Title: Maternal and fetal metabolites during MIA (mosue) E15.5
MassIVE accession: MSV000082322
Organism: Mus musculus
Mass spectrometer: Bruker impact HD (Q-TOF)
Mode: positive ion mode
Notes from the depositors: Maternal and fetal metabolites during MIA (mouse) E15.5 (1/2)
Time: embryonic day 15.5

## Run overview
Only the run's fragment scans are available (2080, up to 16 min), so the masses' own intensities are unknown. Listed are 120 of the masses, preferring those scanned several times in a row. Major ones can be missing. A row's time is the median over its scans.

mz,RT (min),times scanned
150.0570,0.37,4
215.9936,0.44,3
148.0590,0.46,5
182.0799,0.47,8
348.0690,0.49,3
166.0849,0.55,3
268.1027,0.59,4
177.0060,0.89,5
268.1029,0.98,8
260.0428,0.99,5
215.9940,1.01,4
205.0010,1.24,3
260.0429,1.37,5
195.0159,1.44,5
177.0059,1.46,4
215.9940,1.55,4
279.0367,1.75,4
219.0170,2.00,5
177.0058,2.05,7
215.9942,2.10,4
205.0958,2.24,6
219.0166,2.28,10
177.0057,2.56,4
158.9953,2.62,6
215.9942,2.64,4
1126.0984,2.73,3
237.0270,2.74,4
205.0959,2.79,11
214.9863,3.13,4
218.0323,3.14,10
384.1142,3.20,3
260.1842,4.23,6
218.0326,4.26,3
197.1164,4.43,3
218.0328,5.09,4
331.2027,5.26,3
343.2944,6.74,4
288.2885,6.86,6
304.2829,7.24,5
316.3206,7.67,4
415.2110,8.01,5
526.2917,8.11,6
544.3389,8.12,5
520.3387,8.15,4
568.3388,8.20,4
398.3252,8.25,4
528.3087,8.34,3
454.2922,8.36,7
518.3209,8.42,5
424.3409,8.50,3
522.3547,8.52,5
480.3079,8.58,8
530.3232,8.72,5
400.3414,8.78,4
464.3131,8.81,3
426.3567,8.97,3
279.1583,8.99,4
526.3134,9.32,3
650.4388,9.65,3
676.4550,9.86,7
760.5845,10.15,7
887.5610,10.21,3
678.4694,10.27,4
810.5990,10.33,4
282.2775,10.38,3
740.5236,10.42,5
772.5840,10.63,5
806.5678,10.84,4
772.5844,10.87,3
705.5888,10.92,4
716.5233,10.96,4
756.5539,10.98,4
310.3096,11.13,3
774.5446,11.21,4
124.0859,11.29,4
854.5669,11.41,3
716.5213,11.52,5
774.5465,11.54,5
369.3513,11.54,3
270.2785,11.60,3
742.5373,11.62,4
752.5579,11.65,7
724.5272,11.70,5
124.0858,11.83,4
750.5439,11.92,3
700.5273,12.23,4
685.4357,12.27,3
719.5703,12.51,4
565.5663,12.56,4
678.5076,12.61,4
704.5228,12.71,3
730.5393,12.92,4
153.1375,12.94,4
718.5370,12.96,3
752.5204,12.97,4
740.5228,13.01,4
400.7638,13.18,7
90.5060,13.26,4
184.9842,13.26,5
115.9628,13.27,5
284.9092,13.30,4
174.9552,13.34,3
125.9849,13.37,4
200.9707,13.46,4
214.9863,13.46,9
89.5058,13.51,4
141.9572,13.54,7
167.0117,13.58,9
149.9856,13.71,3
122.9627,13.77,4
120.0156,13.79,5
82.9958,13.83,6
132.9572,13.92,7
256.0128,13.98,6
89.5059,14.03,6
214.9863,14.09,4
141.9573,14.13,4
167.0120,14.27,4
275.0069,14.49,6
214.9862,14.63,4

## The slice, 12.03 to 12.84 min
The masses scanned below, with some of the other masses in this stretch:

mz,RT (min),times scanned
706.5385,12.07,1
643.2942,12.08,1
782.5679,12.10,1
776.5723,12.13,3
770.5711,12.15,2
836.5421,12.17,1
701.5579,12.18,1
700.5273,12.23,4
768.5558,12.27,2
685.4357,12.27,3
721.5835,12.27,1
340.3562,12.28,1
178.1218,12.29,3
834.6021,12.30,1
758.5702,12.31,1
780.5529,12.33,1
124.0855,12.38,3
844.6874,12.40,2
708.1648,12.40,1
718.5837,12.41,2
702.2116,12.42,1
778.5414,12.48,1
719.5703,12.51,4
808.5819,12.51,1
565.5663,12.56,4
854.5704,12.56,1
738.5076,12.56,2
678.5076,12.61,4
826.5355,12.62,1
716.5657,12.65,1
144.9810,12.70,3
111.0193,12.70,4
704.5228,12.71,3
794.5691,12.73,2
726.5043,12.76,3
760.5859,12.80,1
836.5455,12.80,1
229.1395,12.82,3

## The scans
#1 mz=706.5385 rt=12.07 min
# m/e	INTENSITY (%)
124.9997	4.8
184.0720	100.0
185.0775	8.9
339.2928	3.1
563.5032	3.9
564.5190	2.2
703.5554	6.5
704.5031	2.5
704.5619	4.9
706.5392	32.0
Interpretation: [M+H]+ of PC 30:0, C38H76NO8P (rule-based lipid annotation).
Peaks:
  706.5392: C38H77NO8P+ precursor
  184.0720: C5H15NO4P+
  124.9997: C2H6O4P+

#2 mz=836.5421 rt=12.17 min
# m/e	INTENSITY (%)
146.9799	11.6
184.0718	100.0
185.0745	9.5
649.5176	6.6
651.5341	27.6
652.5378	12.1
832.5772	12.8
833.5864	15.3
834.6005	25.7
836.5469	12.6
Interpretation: Likely formula C46H78NO10P ([M+H]+, ion C46H79NO10P+). Confidence 0.97. Likely class: Glycerophospholipids.
Peaks:
  836.5469: C46H79NO10P+ precursor
  184.0718: C5H15NO4P+
  146.9799: C3HNO6+•

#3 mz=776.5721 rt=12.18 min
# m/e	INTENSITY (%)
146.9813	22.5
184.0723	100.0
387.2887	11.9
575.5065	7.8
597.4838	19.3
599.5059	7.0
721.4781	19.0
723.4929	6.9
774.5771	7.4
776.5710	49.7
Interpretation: Tentative composition C42H83NO9P+. Confidence 0.62.
Peaks:
  776.5710: C42H83NO9P+ precursor
  387.2887: C25H39O3+
  184.0723: C5H15NO4P+

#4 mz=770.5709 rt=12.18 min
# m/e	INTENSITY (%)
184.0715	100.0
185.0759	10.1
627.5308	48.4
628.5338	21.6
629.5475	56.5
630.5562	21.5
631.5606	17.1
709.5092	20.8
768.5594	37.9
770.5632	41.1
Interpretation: The ion is C43H81NO8P+. Confidence 0.95. Likely class: Glycerophospholipids.
Peaks:
  709.5092: C41H74O7P+ (loss of C2H7NO)
  631.5606: C41H75O4+
  630.5562: C37H77NO4P+
  629.5475: C41H73O4+
  627.5308: C41H71O4+
  184.0715: C5H15NO4P+

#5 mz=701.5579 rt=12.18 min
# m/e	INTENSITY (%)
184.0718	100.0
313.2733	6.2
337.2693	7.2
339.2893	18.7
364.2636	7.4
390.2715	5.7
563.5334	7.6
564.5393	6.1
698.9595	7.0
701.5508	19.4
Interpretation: [M+H]+ of SM 34:2;O2, C39H77N2O6P (rule-based lipid annotation).
Peaks:
  701.5508: C39H78N2O6P+ precursor
  563.5334: C37H71O3+
  364.2636: C25H34NO+
  184.0718: C5H15NO4P+

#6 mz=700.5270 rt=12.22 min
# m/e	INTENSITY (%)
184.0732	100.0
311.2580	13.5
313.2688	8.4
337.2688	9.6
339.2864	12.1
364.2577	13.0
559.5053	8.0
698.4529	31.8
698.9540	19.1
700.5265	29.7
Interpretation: Tentative composition C39H75NO7P+. Confidence 0.82. Likely class: Glycerophospholipids.
Peaks:
  700.5265: C39H75NO7P+ precursor
  559.5053: C37H67O3+
  364.2577: C18H39NO4P+
  339.2864: C21H39O3+
  311.2580: C19H35O3+
  184.0732: C5H15NO4P+

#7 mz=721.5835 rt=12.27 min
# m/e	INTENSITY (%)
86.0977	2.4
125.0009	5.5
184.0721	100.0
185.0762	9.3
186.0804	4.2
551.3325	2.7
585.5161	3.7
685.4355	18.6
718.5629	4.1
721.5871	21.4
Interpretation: Likely formula C39H81N2O7P ([M+H]+, ion C39H82N2O7P+). This scan alone may not settle the call. Confidence 0.79.
Peaks:
  721.5871: C39H82N2O7P+ precursor
  184.0721: C5H15NO4P+

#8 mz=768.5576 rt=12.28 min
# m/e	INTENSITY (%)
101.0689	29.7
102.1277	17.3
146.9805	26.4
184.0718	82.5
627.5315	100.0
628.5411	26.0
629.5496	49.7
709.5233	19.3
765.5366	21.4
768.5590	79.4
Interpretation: Unassigned.

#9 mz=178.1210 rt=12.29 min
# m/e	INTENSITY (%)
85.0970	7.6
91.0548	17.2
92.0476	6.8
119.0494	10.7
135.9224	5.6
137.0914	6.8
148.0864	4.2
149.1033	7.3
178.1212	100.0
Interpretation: Tentative composition C11H16NO+. This scan alone may not settle the call.

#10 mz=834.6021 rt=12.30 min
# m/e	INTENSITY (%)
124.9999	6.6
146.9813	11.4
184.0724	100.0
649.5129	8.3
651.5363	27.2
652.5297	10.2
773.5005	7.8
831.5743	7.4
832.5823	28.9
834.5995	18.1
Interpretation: Likely the lipid PC 40:6 (C48H84NO8P, [M+H]+). Confidence 0.74.
Peaks:
  834.5995: C48H85NO8P+ precursor
  184.0724: C5H15NO4P+
  124.9999: C2H6O4P+

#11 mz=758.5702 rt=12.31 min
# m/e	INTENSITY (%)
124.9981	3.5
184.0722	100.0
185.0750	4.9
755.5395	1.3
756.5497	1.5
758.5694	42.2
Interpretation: Fragments are those of a phosphatidylcholine. Mass fits PC 34:2, C42H80NO8P, as [M+H]+.
Peaks:
  758.5694: C42H81NO8P+ precursor
  184.0722: C5H15NO4P+

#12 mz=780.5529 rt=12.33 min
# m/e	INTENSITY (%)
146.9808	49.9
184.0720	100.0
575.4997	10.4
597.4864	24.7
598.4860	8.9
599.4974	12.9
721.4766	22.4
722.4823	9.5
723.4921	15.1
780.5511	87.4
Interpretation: Appears at about the same time as scan 11, and together they fit one molecule, C42H80NO8P, as [M+H]+ there and [M+Na]+ here. So this ion is probably C42H80NNaO8P+.
Peaks:
  780.5511: C42H80NNaO8P+ precursor
  721.4766: C39H71NaO8P+ (loss of C3H9N)
  597.4864: C39H65O4+
  146.9808: C2H5NaO4P+

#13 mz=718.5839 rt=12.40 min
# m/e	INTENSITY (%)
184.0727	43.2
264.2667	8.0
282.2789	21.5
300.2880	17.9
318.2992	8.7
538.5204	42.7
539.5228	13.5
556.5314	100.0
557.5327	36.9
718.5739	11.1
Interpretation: Ranked ion formulas (unconfirmed): C39H81N3O6P+, score 0.09. Precursor loses C6H10O5 to 556.5314, C6H12O6 to 538.5204.

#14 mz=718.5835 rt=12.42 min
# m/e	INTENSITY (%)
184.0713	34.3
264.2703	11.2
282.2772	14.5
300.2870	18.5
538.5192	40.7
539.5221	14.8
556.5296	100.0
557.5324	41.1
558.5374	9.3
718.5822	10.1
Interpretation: Ion C40H80NO9+; neutral C40H79NO9, RDBE 2; structure open.
Peaks:
  718.5822: C40H80NO9+ precursor
  556.5296: C34H70NO4+
  538.5192: C34H68NO3+
  300.2870: C18H38NO2+
  282.2772: C18H36NO+

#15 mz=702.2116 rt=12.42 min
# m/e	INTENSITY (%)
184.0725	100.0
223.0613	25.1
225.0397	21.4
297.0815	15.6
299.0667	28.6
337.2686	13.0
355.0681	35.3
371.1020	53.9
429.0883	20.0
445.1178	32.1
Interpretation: Reads as siloxane background ion. This scan alone may not settle the call. Confidence 0.93.

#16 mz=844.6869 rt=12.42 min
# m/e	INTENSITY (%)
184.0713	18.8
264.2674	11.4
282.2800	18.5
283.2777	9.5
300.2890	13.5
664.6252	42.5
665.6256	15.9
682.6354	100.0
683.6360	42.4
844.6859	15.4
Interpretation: The ion is C48H94NO10+. This scan alone may not settle the call.

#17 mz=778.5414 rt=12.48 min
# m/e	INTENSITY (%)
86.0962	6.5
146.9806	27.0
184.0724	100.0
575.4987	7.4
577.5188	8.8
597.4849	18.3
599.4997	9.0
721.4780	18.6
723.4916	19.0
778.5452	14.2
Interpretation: Likely formula C44H76NO8P ([M+H]+, ion C44H77NO8P+). Confidence 0.89. Likely class: Glycerophospholipids.
Peaks:
  723.4916: C41H72O8P+ (loss of C3H5N)
  721.4780: C41H70O8P+ (loss of C3H7N)
  599.4997: C39H67O4+
  575.4987: C37H67O4+
  184.0724: C5H15NO4P+
  86.0962: C5H12N+

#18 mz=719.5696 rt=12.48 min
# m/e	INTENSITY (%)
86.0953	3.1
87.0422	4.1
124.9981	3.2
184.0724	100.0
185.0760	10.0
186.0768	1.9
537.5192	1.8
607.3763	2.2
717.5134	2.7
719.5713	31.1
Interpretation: Likely formula C39H79N2O7P ([M+H]+, ion C39H80N2O7P+). Confidence 0.89.
Peaks:
  719.5713: C39H80N2O7P+ precursor
  184.0724: C5H15NO4P+

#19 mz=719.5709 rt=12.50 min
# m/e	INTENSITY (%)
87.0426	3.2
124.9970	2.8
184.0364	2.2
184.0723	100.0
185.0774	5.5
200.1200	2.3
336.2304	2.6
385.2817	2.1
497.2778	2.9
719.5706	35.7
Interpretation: Likely formula C39H79N2O7P ([M+H]+, ion C39H80N2O7P+). Confidence 0.88.
Peaks:
  719.5706: C39H80N2O7P+ precursor
  184.0723: C5H15NO4P+

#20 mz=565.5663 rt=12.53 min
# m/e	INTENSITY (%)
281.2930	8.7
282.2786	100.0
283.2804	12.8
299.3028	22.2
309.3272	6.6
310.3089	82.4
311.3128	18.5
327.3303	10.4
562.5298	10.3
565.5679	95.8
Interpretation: Ranked ion formulas (unconfirmed): C36H73N2O2+, score 0.31.

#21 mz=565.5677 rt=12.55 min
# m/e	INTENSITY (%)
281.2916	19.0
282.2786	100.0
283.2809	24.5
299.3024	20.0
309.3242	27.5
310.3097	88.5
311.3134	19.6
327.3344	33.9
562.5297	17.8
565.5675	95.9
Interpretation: Ranked ion formulas (unconfirmed): C36H73N2O2+, score 0.16.

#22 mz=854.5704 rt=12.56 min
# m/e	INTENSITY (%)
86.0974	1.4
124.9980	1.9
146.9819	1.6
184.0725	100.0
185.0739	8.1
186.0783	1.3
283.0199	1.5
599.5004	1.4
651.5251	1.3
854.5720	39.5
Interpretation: Fragments are those of a phosphatidylcholine. Mass fits PC 42:10, C50H80NO8P, as [M+H]+.
Peaks:
  184.0725: C5H15NO4P+

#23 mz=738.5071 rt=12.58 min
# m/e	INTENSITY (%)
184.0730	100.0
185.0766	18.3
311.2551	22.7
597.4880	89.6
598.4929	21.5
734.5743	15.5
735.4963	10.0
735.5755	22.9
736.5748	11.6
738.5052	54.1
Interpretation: The ion is C41H73NO8P+. Confidence 0.99. Likely class: Glycerophospholipids.
Peaks:
  738.5052: C41H73NO8P+ precursor
  311.2551: C19H35O3+
  184.0730: C5H15NO4P+

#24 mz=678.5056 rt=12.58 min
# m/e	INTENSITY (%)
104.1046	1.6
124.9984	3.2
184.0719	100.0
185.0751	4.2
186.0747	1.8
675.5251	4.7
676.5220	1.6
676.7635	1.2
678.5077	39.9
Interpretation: PC 28:0, C36H72NO8P, [M+H]+; phosphatidylcholine by its class-specific fragments.
Peaks:
  678.5077: C36H73NO8P+ precursor
  184.0719: C5H15NO4P+

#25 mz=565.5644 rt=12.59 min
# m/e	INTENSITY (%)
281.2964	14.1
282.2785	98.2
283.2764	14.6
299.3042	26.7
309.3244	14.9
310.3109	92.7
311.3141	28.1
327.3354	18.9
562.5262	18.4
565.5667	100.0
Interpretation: Tentative composition C36H73N2O2+. This ion alone may not settle the call.

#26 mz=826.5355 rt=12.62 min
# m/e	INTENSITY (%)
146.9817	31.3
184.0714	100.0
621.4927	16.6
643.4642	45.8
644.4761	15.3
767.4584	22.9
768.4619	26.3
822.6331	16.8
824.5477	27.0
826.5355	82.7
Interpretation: Likely the lipid PC 40:9;O (C48H78NO9P, [M+H-H2O]+). Confidence 0.74.
Peaks:
  826.5355: C48H77NO8P+ precursor
  767.4584: C45H68O8P+ (loss of C3H9N)
  643.4642: C36H68O7P+
  184.0714: C5H15NO4P+

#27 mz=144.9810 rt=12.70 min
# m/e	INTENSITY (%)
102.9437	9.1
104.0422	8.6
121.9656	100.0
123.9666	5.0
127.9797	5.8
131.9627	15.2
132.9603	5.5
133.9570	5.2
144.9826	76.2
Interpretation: Reads as inorganic or metal-containing ion. Confidence 0.80.

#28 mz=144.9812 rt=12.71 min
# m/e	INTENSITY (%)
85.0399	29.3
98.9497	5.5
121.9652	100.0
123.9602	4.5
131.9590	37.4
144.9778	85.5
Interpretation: Reads as inorganic or metal-containing ion. This scan alone may not settle the call. Confidence 0.70.

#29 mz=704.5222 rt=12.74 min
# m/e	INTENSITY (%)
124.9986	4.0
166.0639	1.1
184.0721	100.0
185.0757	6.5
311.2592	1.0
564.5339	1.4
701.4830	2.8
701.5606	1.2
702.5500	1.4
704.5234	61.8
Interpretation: Level 3: PC 30:1 | C38H74NO8P | [M+H]+.
Peaks:
  704.5234: C38H75NO8P+ precursor
  184.0721: C5H15NO4P+
  124.9986: C2H6O4P+

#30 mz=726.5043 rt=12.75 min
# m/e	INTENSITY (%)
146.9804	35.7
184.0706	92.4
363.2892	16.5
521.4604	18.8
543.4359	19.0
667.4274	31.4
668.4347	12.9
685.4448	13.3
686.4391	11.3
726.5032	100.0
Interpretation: Comes out with scan 29, and the two masses fit one molecule, C38H74NO8P, as [M+H]+ there and [M+Na]+ here. From this scan alone: Tentative composition C40H73NO8P+. This scan alone may not settle the call.

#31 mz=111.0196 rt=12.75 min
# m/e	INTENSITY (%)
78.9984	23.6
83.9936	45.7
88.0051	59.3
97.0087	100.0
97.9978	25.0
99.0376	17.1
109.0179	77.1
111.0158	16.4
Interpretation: Tentative composition C2H8O3P+. This scan alone may not settle the call. Some main peaks are unassigned, so the spectrum may be mixed.

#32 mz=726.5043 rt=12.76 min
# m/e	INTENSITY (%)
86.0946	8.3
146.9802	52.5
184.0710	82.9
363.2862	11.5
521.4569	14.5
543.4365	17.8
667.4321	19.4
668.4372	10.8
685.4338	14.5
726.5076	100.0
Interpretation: Comes out with scan 29, and together they fit one molecule, C38H74NO8P, as [M+H]+ there and [M+Na]+ here. From this scan alone: Tentative composition C40H73NO8P+. Confidence 0.73. Likely class: Glycerophospholipids. This scan alone may not settle the call.
Peaks:
  726.5076: C40H73NO8P+ precursor
  668.4372: C37H65O8P+•
  667.4321: C37H64O8P+ (loss of C3H9N)
  543.4365: C35H59O4+
  363.2862: C23H39O3+

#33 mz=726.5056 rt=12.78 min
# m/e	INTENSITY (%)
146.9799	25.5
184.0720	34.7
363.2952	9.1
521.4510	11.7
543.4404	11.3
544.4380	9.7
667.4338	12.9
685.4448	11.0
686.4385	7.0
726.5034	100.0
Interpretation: Elutes with scan 29, and together they fit one molecule, C38H74NO8P, as [M+H]+ there and [M+Na]+ here. So this ion is probably C38H74NNaO8P+.
Peaks:
  726.5034: C38H74NNaO8P+ precursor
  543.4404: C35H59O4+

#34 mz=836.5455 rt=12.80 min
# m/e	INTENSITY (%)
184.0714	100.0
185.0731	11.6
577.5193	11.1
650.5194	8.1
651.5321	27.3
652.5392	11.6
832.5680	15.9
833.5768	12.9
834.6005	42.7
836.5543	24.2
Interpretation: Likely formula C46H78NO10P ([M+H]+, ion C46H79NO10P+). Confidence 0.93.
Peaks:
  652.5392: C39H75NO4P+
  184.0714: C5H15NO4P+

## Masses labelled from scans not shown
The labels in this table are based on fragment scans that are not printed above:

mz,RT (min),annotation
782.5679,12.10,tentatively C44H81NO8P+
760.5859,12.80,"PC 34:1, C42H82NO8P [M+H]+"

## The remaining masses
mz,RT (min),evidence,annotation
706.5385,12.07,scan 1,"PC 30:0, C38H76NO8P [M+H]+"
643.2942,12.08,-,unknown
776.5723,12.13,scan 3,tentatively C42H83NO9P+
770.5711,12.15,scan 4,C43H81NO8P+
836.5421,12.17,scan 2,probably C46H78NO10P [M+H]+
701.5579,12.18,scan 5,"SM 34:2;O2, C39H77N2O6P [M+H]+"
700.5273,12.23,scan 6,tentatively C39H75NO7P+
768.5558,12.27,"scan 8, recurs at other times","unknown (perhaps background, or a peak's tail)"
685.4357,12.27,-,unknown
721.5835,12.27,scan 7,probably C39H81N2O7P [M+H]+
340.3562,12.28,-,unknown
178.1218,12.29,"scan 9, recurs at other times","tentatively C11H16NO+ (perhaps background, or a peak's tail)"
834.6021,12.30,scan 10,"likely PC 40:6, C48H84NO8P [M+H]+"
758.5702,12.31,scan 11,"PC 34:2, C42H80NO8P [M+H]+"
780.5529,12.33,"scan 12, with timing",probably [M+Na]+ of the molecule that gives 758.5702 (PC 34:2)
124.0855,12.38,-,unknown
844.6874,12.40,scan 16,probably C48H94NO10+
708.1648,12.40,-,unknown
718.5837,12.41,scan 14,C40H80NO9+
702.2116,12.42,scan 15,probably a siloxane background ion
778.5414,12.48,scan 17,probably C44H76NO8P [M+H]+
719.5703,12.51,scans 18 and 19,probably C39H79N2O7P [M+H]+
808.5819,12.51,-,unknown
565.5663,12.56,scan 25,tentatively C36H73N2O2+
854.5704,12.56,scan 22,"PC 42:10, C50H80NO8P [M+H]+"
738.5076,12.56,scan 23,C41H73NO8P+
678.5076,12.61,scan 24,"PC 28:0, C36H72NO8P [M+H]+"
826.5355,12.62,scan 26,"likely PC 40:9;O, C48H78NO9P [M+H-H2O]+"
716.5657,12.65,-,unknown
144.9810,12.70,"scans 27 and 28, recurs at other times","probably an inorganic or metal-containing ion (perhaps background, or a peak's tail)"
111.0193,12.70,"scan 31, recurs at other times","tentatively C2H8O3P+ (the spectrum may be mixed) (perhaps background, or a peak's tail)"
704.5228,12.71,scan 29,"PC 30:1, C38H74NO8P [M+H]+"
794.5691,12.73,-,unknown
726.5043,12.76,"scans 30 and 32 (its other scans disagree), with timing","tentatively C40H73NO8P+, though it may just be [M+Na]+ of the molecule that gives 704.5228 (PC 30:1)"
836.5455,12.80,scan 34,probably C46H78NO10P [M+H]+
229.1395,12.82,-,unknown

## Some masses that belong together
- At 12.31 min, 2 masses probably come from one molecule, PC 34:2 (C42H80NO8P): 758.5702 [M+H]+ and 780.5529 [M+Na]+.